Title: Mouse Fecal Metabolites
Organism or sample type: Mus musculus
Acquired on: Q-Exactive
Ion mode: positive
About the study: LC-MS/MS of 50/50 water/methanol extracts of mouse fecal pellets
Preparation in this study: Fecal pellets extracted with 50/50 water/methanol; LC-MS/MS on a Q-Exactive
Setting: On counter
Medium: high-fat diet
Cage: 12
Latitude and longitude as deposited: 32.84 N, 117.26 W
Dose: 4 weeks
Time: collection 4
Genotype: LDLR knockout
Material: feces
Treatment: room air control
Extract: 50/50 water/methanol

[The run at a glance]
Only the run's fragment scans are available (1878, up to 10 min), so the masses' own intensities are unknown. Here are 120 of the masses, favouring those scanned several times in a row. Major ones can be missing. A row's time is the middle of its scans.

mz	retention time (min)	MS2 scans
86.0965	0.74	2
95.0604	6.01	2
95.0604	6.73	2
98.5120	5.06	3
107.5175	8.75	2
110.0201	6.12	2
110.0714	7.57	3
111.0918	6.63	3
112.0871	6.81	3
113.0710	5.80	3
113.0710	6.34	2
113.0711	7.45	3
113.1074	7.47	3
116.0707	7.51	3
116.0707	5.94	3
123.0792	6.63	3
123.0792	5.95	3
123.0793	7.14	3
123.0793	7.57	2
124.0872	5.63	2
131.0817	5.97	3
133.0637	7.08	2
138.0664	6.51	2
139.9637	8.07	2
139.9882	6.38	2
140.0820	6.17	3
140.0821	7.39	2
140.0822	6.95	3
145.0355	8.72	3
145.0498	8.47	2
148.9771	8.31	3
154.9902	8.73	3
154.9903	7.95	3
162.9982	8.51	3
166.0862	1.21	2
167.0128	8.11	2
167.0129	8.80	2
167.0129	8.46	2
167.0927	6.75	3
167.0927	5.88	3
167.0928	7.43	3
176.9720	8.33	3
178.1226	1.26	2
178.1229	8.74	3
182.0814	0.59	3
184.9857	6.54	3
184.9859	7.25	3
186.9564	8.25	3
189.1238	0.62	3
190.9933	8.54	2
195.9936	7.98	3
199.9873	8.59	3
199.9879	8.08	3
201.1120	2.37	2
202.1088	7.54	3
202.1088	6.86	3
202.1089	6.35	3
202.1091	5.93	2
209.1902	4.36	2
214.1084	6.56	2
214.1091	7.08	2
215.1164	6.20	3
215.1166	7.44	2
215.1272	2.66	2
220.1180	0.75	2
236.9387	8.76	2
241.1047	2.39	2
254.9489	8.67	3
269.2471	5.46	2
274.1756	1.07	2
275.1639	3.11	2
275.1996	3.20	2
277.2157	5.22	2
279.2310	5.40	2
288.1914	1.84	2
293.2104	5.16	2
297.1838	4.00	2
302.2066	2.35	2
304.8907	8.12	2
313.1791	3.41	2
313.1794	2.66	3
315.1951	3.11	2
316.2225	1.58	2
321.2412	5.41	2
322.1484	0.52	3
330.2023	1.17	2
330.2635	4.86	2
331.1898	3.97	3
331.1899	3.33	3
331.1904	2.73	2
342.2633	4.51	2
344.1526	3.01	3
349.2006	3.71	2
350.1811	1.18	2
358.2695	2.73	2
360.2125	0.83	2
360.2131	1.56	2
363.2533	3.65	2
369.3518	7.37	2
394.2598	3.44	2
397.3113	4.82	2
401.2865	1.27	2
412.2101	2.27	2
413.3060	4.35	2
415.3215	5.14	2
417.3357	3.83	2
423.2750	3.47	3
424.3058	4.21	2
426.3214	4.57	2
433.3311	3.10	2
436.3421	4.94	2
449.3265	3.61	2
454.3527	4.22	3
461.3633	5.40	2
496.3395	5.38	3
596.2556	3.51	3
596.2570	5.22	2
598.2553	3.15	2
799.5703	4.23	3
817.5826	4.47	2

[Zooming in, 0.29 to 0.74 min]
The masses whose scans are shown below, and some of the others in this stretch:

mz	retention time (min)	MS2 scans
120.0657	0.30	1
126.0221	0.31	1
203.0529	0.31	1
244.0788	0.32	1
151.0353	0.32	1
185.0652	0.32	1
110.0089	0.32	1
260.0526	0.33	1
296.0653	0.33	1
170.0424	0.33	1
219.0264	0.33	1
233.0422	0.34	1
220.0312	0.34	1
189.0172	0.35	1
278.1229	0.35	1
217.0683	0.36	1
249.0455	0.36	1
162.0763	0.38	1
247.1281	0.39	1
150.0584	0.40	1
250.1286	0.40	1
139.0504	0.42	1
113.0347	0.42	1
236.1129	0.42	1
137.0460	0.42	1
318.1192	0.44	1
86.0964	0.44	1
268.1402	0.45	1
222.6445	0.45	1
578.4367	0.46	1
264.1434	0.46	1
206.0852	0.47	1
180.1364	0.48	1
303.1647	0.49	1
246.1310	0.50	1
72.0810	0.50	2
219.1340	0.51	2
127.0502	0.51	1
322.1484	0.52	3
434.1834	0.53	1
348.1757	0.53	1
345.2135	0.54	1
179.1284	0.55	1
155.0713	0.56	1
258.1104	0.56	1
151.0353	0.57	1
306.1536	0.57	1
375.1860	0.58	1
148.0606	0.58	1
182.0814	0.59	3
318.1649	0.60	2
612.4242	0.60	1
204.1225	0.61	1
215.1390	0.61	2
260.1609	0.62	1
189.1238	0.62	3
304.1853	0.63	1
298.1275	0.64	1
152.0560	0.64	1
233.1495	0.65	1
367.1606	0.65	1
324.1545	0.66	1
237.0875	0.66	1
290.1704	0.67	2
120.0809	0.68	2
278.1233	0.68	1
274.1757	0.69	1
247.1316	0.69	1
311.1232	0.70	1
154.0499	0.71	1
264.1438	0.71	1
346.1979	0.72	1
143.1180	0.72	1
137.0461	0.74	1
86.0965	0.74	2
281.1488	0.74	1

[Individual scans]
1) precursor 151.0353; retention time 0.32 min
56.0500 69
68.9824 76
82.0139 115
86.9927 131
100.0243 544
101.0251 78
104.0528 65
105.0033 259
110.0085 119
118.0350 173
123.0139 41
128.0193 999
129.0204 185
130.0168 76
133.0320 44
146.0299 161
Likely magnesium adduct ion: MgC5H7N2O2+. A better scan would help confirm this.

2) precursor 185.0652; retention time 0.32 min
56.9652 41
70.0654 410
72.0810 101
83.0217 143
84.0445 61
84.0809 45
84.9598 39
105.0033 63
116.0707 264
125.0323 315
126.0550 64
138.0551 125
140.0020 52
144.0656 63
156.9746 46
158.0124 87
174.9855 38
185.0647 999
Fragments with one fitting formula: 116.0707 C5H10NO2+, 84.0445 C4H6NO+.

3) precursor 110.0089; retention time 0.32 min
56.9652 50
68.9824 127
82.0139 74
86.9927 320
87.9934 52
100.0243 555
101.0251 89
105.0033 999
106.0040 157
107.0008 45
Likely magnesium adduct ion: MgC3H4NO2+.

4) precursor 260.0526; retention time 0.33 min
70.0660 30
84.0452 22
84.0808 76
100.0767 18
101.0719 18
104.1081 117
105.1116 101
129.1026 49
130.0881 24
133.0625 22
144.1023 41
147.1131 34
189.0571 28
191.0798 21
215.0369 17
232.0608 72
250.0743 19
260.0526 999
Best ion formula, uncertain: C8H15KNO6+. Another ion of the same compound would help confirm this.

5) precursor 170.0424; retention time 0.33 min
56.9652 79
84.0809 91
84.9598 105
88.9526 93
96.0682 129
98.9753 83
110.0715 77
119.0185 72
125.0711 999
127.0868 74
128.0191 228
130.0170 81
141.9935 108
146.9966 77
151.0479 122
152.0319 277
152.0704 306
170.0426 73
Best ion formula, uncertain: C5H9NNaO4+. Much of the strong signal is not assigned to this ion.

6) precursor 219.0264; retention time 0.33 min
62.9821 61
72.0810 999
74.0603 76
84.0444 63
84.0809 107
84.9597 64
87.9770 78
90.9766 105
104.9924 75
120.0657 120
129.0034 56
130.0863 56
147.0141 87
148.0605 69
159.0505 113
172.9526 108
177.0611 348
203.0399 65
Fragments with one fitting formula: 84.0444 C4H6NO+, 74.0603 C3H8NO+.

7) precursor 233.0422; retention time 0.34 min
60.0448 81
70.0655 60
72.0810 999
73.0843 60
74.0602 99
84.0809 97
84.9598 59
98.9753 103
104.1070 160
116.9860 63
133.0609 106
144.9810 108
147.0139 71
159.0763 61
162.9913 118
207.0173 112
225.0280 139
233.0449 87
Best ion formula, uncertain: C10H10NaO5+. Another ion of the same compound would help confirm this. Much of the strong signal is not assigned to this ion.

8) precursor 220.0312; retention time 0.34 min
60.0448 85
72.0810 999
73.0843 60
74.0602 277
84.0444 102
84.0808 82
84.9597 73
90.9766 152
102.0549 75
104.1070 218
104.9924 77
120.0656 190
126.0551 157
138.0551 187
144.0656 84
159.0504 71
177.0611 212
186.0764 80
Fragments with one fitting formula: 84.0444 C4H6NO+.

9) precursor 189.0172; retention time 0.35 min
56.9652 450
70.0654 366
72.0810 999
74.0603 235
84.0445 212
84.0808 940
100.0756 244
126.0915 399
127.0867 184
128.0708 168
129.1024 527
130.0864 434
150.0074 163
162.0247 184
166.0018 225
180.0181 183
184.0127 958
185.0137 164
Fragments with one fitting formula: 84.0445 C4H6NO+.

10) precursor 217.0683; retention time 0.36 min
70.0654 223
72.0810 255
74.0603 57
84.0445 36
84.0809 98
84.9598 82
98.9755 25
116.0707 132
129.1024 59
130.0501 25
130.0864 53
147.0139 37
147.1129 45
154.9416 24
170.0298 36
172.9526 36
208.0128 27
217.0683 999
Fragments with one fitting formula: 84.0445 C4H6NO+, 74.0603 C3H8NO+, 70.0654 C4H8N+.

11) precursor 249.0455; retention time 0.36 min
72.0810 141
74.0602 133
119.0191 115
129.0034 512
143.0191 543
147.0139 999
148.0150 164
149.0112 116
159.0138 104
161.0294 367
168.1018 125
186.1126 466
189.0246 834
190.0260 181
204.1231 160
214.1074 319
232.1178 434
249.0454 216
Precursor loses C2H4O2 to 189.0246.

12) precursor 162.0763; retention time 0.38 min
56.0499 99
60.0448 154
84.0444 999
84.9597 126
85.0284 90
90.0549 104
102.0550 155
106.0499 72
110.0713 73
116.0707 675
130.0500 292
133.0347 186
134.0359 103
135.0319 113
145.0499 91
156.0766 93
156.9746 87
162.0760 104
[M+H]+ of C6H11NO4, probably Glutamic acid gamma methyl ester, COC(=O)CCC(N)C(=O)O. Likely class: Carboxylic acids and derivatives.
Chance of each structure for C6H11NO4 [M+H]+:
  Glutamic acid gamma methyl ester, COC(=O)CCC(N)C(=O)O 0.79
  not listed 0.21
Peak formulas, by exact mass:
  56.0499 C3H6N+
  60.0448 C2H6NO+
  84.0444 C4H6NO+ (loss of C2H6O3)
  85.0284 C4H5O2+ (loss of C2H7NO2)
  90.0549 C3H8NO2+ (loss of C3H4O2)
  102.0550 C4H8NO2+ (loss of C2H4O2)
  106.0499 C3H8NO3+ (loss of C3H4O)
  116.0707 C5H10NO2+ (loss of CH2O2)
  130.0500 C5H8NO3+ (loss of CH4O)
  145.0499 C6H9O4+ (loss of NH3)
  162.0760 C6H12NO4+ precursor

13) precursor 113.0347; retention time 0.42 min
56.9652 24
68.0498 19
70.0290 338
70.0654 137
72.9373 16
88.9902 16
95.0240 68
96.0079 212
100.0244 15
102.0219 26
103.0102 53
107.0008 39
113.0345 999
Tentatively Uracil, O=c1cc[nH]c(=O)[nH]1 (C4H4N2O2, [M+H]+).
Chance of each structure for C4H4N2O2 [M+H]+:
  Uracil, O=c1cc[nH]c(=O)[nH]1 0.51
  4-iminooxazin-3-one, N=c1cco[nH]c1=O 0.03
  not listed 0.46
Peak formulas, by exact mass:
  70.0290 C3H4NO+ (loss of HNCO)
  95.0240 C4H3N2O+ (loss of H2O)
  96.0079 C4H2NO2+ (loss of NH3)
  113.0345 C4H5N2O2+ precursor

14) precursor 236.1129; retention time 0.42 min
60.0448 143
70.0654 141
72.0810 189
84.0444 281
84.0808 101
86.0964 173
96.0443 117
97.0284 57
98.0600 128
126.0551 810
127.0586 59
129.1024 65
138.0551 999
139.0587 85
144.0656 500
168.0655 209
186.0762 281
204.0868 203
Likely Methyl 2-acetamido-2-deoxy-glucopyranoside, COC1OC(CO)C(O)C(O)C1NC(C)=O or a close isomer (C9H17NO6, [M+H]+). Likely class: Organooxygen compounds.
Chance of each structure for C9H17NO6 [M+H]+:
  Methyl 2-acetamido-2-deoxy-glucopyranoside, COC1OC(CO)C(O)C(O)C1NC(C)=O 0.29
  COC1OC(CO)C(O)C(NC(C)=O)C1O 0.04
  COC1OC(C(O)CO)C(O)C1NC(C)=O 0.03
  not listed 0.64
Peak formulas, by exact mass:
  60.0448 C2H6NO+
  70.0654 C4H8N+
  72.0810 C4H10N+
  84.0444 C4H6NO+
  84.0808 C5H10N+
  86.0964 C5H12N+
  96.0443 C5H6NO+
  97.0284 C5H5O2+
  98.0600 C5H8NO+
  126.0551 C6H8NO2+
  138.0551 C7H8NO2+
  144.0656 C6H10NO3+ (loss of C3H8O3)
  168.0655 C8H10NO3+
  186.0762 C8H12NO4+
  204.0868 C8H14NO5+ (loss of CH4O)

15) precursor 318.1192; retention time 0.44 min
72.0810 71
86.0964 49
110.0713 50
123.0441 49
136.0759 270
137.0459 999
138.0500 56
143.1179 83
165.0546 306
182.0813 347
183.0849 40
Fragments with one fitting formula: 72.0810 C4H10N+.

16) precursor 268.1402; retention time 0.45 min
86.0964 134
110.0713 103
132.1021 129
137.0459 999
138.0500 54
Best ion formula, uncertain: C10H22NO7+. Another ion of the same compound would help confirm this.

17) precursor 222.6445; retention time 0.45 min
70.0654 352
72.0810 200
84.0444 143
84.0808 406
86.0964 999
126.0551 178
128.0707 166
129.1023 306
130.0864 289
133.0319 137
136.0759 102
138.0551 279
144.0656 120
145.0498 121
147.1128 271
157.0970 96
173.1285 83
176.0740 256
Unknown.

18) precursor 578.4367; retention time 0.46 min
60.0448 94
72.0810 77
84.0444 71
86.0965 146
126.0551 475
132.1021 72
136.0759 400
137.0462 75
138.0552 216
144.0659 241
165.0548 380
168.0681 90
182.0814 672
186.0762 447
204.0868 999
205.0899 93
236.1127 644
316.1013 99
Fragments with one fitting formula: 144.0659 C6H10NO3+, 86.0965 C5H12N+, 84.0444 C4H6NO+, 72.0810 C4H10N+, 60.0448 C2H6NO+.

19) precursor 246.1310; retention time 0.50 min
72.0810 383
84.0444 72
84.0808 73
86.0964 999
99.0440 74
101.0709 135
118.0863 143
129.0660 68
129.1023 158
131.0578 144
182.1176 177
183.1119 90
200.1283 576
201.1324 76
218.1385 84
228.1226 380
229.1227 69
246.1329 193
Likely formula C11H19NO5 ([M+H]+, ion C11H20NO5+). Likely class: Carboxylic acids and derivatives.
Peak formulas, by exact mass:
  72.0810 C4H10N+
  84.0444 C4H6NO+
  84.0808 C5H10N+
  86.0964 C5H12N+
  99.0440 C5H7O2+
  118.0863 C5H12NO2+
  182.1176 C10H16NO2+ (loss of CH2O2 + H2O)
  200.1283 C10H18NO3+ (loss of CH2O2)
  218.1385 C10H20NO4+ (loss of CO)
  228.1226 C11H18NO4+ (loss of H2O)
  246.1329 C11H20NO5+ precursor

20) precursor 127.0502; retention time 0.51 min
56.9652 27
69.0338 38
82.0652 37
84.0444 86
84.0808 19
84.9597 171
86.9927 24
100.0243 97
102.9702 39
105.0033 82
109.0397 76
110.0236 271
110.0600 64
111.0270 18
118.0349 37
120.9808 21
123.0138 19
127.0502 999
[M+H]+ of C5H6N2O2, probably Thymine, Cc1cnc(O)nc1O.

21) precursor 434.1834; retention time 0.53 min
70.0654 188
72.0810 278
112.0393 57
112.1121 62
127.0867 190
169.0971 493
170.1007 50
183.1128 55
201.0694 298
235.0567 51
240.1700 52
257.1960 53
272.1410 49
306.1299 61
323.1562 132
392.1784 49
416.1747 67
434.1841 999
Precursor loses H2O to 416.1747. Fragments with one fitting formula: 112.1121 C7H14N+, 112.0393 C5H6NO2+, 72.0810 C4H10N+, 70.0654 C4H8N+.

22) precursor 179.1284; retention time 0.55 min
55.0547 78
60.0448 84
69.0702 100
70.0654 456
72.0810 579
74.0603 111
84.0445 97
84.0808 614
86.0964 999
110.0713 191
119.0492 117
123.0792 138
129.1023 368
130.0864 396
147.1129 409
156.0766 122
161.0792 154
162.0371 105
Fragments with one fitting formula: 86.0964 C5H12N+, 84.0808 C5H10N+, 72.0810 C4H10N+, 70.0654 C4H8N+. Ranked ion formulas (unconfirmed): C9H15N4+, score 0.23.

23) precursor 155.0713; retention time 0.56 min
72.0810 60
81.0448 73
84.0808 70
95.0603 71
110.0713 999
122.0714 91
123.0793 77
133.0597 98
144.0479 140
Best ion formula, uncertain: C8H11O3+. A better scan would help confirm this.

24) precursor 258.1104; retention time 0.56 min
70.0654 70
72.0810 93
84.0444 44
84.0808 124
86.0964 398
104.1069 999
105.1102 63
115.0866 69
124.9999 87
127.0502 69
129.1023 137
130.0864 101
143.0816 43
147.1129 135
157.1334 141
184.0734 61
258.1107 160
Fragments with one fitting formula: 115.0866 C5H11N2O+, 104.1069 C5H14NO+, 86.0964 C5H12N+, 84.0808 C5H10N+, 72.0810 C4H10N+, 70.0654 C4H8N+. Ranked ion formulas (unconfirmed): C8H21NO6P+, score 0.11. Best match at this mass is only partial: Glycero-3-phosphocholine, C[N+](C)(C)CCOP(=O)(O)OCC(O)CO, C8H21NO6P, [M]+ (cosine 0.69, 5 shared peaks).

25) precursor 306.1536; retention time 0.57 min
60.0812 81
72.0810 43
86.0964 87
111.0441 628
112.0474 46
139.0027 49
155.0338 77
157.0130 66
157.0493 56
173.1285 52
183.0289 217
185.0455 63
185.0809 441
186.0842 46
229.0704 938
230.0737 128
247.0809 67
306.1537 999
Best ion formula, uncertain: C13H24NO7+. A better scan would help confirm this.
Peak formulas, by exact mass:
  60.0812 C3H10N+
  72.0810 C4H10N+
  86.0964 C5H12N+
  111.0441 C6H7O2+
  155.0338 C7H7O4+
  157.0130 C6H5O5+
  157.0493 C7H9O4+
  185.0809 C9H13O4+
  229.0704 C10H13O6+
  247.0809 C10H15O7+ (loss of C3H9N)
  306.1537 C13H24NO7+ precursor

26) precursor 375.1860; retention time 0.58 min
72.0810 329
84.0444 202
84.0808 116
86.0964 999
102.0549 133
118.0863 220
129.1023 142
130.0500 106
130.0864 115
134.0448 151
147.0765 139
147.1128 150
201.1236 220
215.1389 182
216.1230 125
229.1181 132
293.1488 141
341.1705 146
Best ion formula, uncertain: C15H27N4O7+.
Peak formulas, by exact mass:
  72.0810 C4H10N+
  84.0444 C4H6NO+
  84.0808 C5H10N+
  86.0964 C5H12N+
  102.0549 C4H8NO2+
  118.0863 C5H12NO2+
  129.1023 C6H13N2O+
  130.0500 C5H8NO3+
  130.0864 C6H12NO2+
  134.0448 C4H8NO4+
  147.0765 C5H11N2O3+
  147.1128 C6H15N2O2+
  201.1236 C9H17N2O3+
  215.1389 C10H19N2O3+
  216.1230 C10H18NO4+
  229.1181 C10H17N2O4+

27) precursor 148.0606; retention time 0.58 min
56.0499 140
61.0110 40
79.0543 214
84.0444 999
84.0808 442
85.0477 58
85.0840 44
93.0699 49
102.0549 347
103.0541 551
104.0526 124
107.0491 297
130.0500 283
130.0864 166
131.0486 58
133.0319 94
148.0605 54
Best structure, with high confidence: glutamic acid, NC(CCC(=O)O)C(=O)O (C5H9NO4, [M+H]+).

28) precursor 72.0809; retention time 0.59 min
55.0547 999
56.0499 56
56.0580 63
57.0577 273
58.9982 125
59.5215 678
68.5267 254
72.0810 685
Composition C4H10N+; not identified further. Possibly formed in the source.

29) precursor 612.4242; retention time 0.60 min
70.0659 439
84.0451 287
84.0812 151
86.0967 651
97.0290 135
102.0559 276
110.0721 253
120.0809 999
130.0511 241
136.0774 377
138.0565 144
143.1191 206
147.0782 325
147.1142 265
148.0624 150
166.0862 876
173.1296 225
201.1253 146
Fragments with one fitting formula: 143.1191 C7H15N2O+, 120.0809 C8H10N+, 102.0559 C4H8NO2+, 97.0290 C5H5O2+, 86.0967 C5H12N+, 84.0812 C5H10N+, 84.0451 C4H6NO+, 70.0659 C4H8N+.

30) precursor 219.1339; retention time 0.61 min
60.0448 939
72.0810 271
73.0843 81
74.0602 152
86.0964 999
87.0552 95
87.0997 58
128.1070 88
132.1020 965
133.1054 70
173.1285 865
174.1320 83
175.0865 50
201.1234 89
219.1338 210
Likely formula C9H18N2O4 ([M+H]+, ion C9H19N2O4+). Likely class: Carboxylic acids and derivatives.
Peak formulas, by exact mass:
  60.0448 C2H6NO+
  72.0810 C4H10N+
  74.0602 C3H8NO+
  86.0964 C5H12N+
  87.0552 C3H7N2O+
  128.1070 C7H14NO+ (loss of C2H5NO3)
  132.1020 C6H14NO2+ (loss of C3H5NO2)
  173.1285 C8H17N2O2+ (loss of CH2O2)
  201.1234 C9H17N2O3+ (loss of H2O)
  219.1338 C9H19N2O4+ precursor

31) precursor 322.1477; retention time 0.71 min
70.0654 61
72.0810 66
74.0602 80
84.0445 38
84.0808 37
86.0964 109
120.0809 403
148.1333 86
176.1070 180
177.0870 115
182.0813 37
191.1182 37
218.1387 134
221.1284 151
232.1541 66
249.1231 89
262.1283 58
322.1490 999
Likely formula C13H24NO8 ([M]+, ion C13H24NO8+). A better scan would help confirm this.
Chance of each structure for C13H24NO8 [M]+:
  C[N+](C)(C)CCOCCOC(=O)CC(O)(CC(=O)O)C(=O)O (in silico) 0.11
  not listed 0.89
Peak formulas, by exact mass:
  70.0654 C4H8N+
  72.0810 C4H10N+
  74.0602 C3H8NO+
  84.0445 C4H6NO+
  84.0808 C5H10N+
  86.0964 C5H12N+
  120.0809 C8H10N+
  148.1333 C7H18NO2+
  176.1070 C11H14NO+
  218.1387 C10H20NO4+
  232.1541 C11H22NO4+ (loss of C2H2O4)
  262.1283 C11H20NO6+ (loss of C2H4O2)
  322.1490 C13H24NO8+ precursor

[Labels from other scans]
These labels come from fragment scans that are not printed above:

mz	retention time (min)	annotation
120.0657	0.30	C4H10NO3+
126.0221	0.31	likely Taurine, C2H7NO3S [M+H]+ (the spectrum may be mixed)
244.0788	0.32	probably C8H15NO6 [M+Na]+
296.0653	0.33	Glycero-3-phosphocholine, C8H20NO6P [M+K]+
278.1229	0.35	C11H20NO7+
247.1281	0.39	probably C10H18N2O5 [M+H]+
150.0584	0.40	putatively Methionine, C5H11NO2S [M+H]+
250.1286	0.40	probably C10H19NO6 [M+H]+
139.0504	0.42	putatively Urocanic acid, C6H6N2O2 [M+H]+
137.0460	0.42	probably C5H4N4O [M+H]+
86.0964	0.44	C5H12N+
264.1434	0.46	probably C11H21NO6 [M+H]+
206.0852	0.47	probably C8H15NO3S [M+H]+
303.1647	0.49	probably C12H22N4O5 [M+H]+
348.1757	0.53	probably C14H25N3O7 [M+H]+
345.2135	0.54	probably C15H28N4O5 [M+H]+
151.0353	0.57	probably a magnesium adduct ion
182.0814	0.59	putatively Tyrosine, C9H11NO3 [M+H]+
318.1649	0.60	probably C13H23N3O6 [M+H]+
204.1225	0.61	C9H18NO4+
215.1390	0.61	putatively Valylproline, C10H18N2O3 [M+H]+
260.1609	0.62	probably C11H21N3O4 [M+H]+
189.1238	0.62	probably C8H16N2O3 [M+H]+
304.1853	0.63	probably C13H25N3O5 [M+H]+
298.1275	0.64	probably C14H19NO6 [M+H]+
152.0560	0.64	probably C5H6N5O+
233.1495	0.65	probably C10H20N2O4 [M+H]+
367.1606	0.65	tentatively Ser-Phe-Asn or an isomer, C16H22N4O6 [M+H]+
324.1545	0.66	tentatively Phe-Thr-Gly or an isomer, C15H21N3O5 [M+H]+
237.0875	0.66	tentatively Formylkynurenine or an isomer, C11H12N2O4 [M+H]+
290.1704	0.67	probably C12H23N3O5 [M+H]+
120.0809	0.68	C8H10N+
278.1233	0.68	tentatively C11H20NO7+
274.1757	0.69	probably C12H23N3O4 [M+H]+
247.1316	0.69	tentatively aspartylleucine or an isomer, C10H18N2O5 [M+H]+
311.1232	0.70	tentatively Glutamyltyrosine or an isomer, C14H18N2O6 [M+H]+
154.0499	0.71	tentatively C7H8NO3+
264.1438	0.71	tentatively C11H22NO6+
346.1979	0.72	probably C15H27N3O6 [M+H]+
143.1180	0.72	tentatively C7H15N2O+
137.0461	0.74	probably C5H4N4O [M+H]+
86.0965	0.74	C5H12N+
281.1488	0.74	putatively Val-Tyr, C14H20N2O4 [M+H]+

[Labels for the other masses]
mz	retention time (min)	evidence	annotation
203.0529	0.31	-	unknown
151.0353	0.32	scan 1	probably a magnesium adduct ion
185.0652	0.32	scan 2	unknown
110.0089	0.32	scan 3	probably a magnesium adduct ion
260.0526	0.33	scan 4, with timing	probably [M+K]+ of the molecule that gives 244.0788 (C8H15NO6)
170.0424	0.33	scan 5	tentatively C5H9NNaO4+ (the spectrum may be mixed)
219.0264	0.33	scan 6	unknown
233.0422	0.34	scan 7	tentatively C10H10NaO5+ (the spectrum may be mixed)
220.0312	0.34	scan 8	unknown
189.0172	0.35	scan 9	unknown
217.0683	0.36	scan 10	unknown
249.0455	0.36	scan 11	unknown
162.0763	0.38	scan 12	likely Glutamic acid gamma methyl ester, C6H11NO4 [M+H]+
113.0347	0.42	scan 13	tentatively Uracil, C4H4N2O2 [M+H]+
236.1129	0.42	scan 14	likely Methyl 2-acetamido-2-deoxy-glucopyranoside or an isomer, C9H17NO6 [M+H]+
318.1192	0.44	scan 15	unknown
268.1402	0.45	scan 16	tentatively C10H22NO7+
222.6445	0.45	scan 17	unknown
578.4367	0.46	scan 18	unknown
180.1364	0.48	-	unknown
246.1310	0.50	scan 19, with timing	probably [M+H-H2O]+ of the molecule that gives 264.1434 (C11H21NO6)
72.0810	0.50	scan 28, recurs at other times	probably C4H10N+ (perhaps background, or a peak's tail)
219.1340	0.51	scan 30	probably C9H18N2O4 [M+H]+
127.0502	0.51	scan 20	likely Thymine, C5H6N2O2 [M+H]+
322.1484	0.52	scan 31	probably C13H24NO8 [M]+
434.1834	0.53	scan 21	unknown
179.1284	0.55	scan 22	unknown
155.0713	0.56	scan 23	tentatively C8H11O3+
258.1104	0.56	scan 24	unknown
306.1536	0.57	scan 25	tentatively C13H24NO7+
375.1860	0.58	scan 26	tentatively C15H27N4O7+
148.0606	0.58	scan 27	likely glutamic acid, C5H9NO4 [M+H]+
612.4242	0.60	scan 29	unknown

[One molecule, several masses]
- At 0.32 min, 2 masses probably come from one molecule, C8H15NO6: 244.0788 [M+Na]+ and 260.0526 [M+K]+.
- At 0.46 min, 2 masses probably come from one molecule, C11H21NO6: 264.1434 [M+H]+ and 246.1310 [M+H-H2O]+.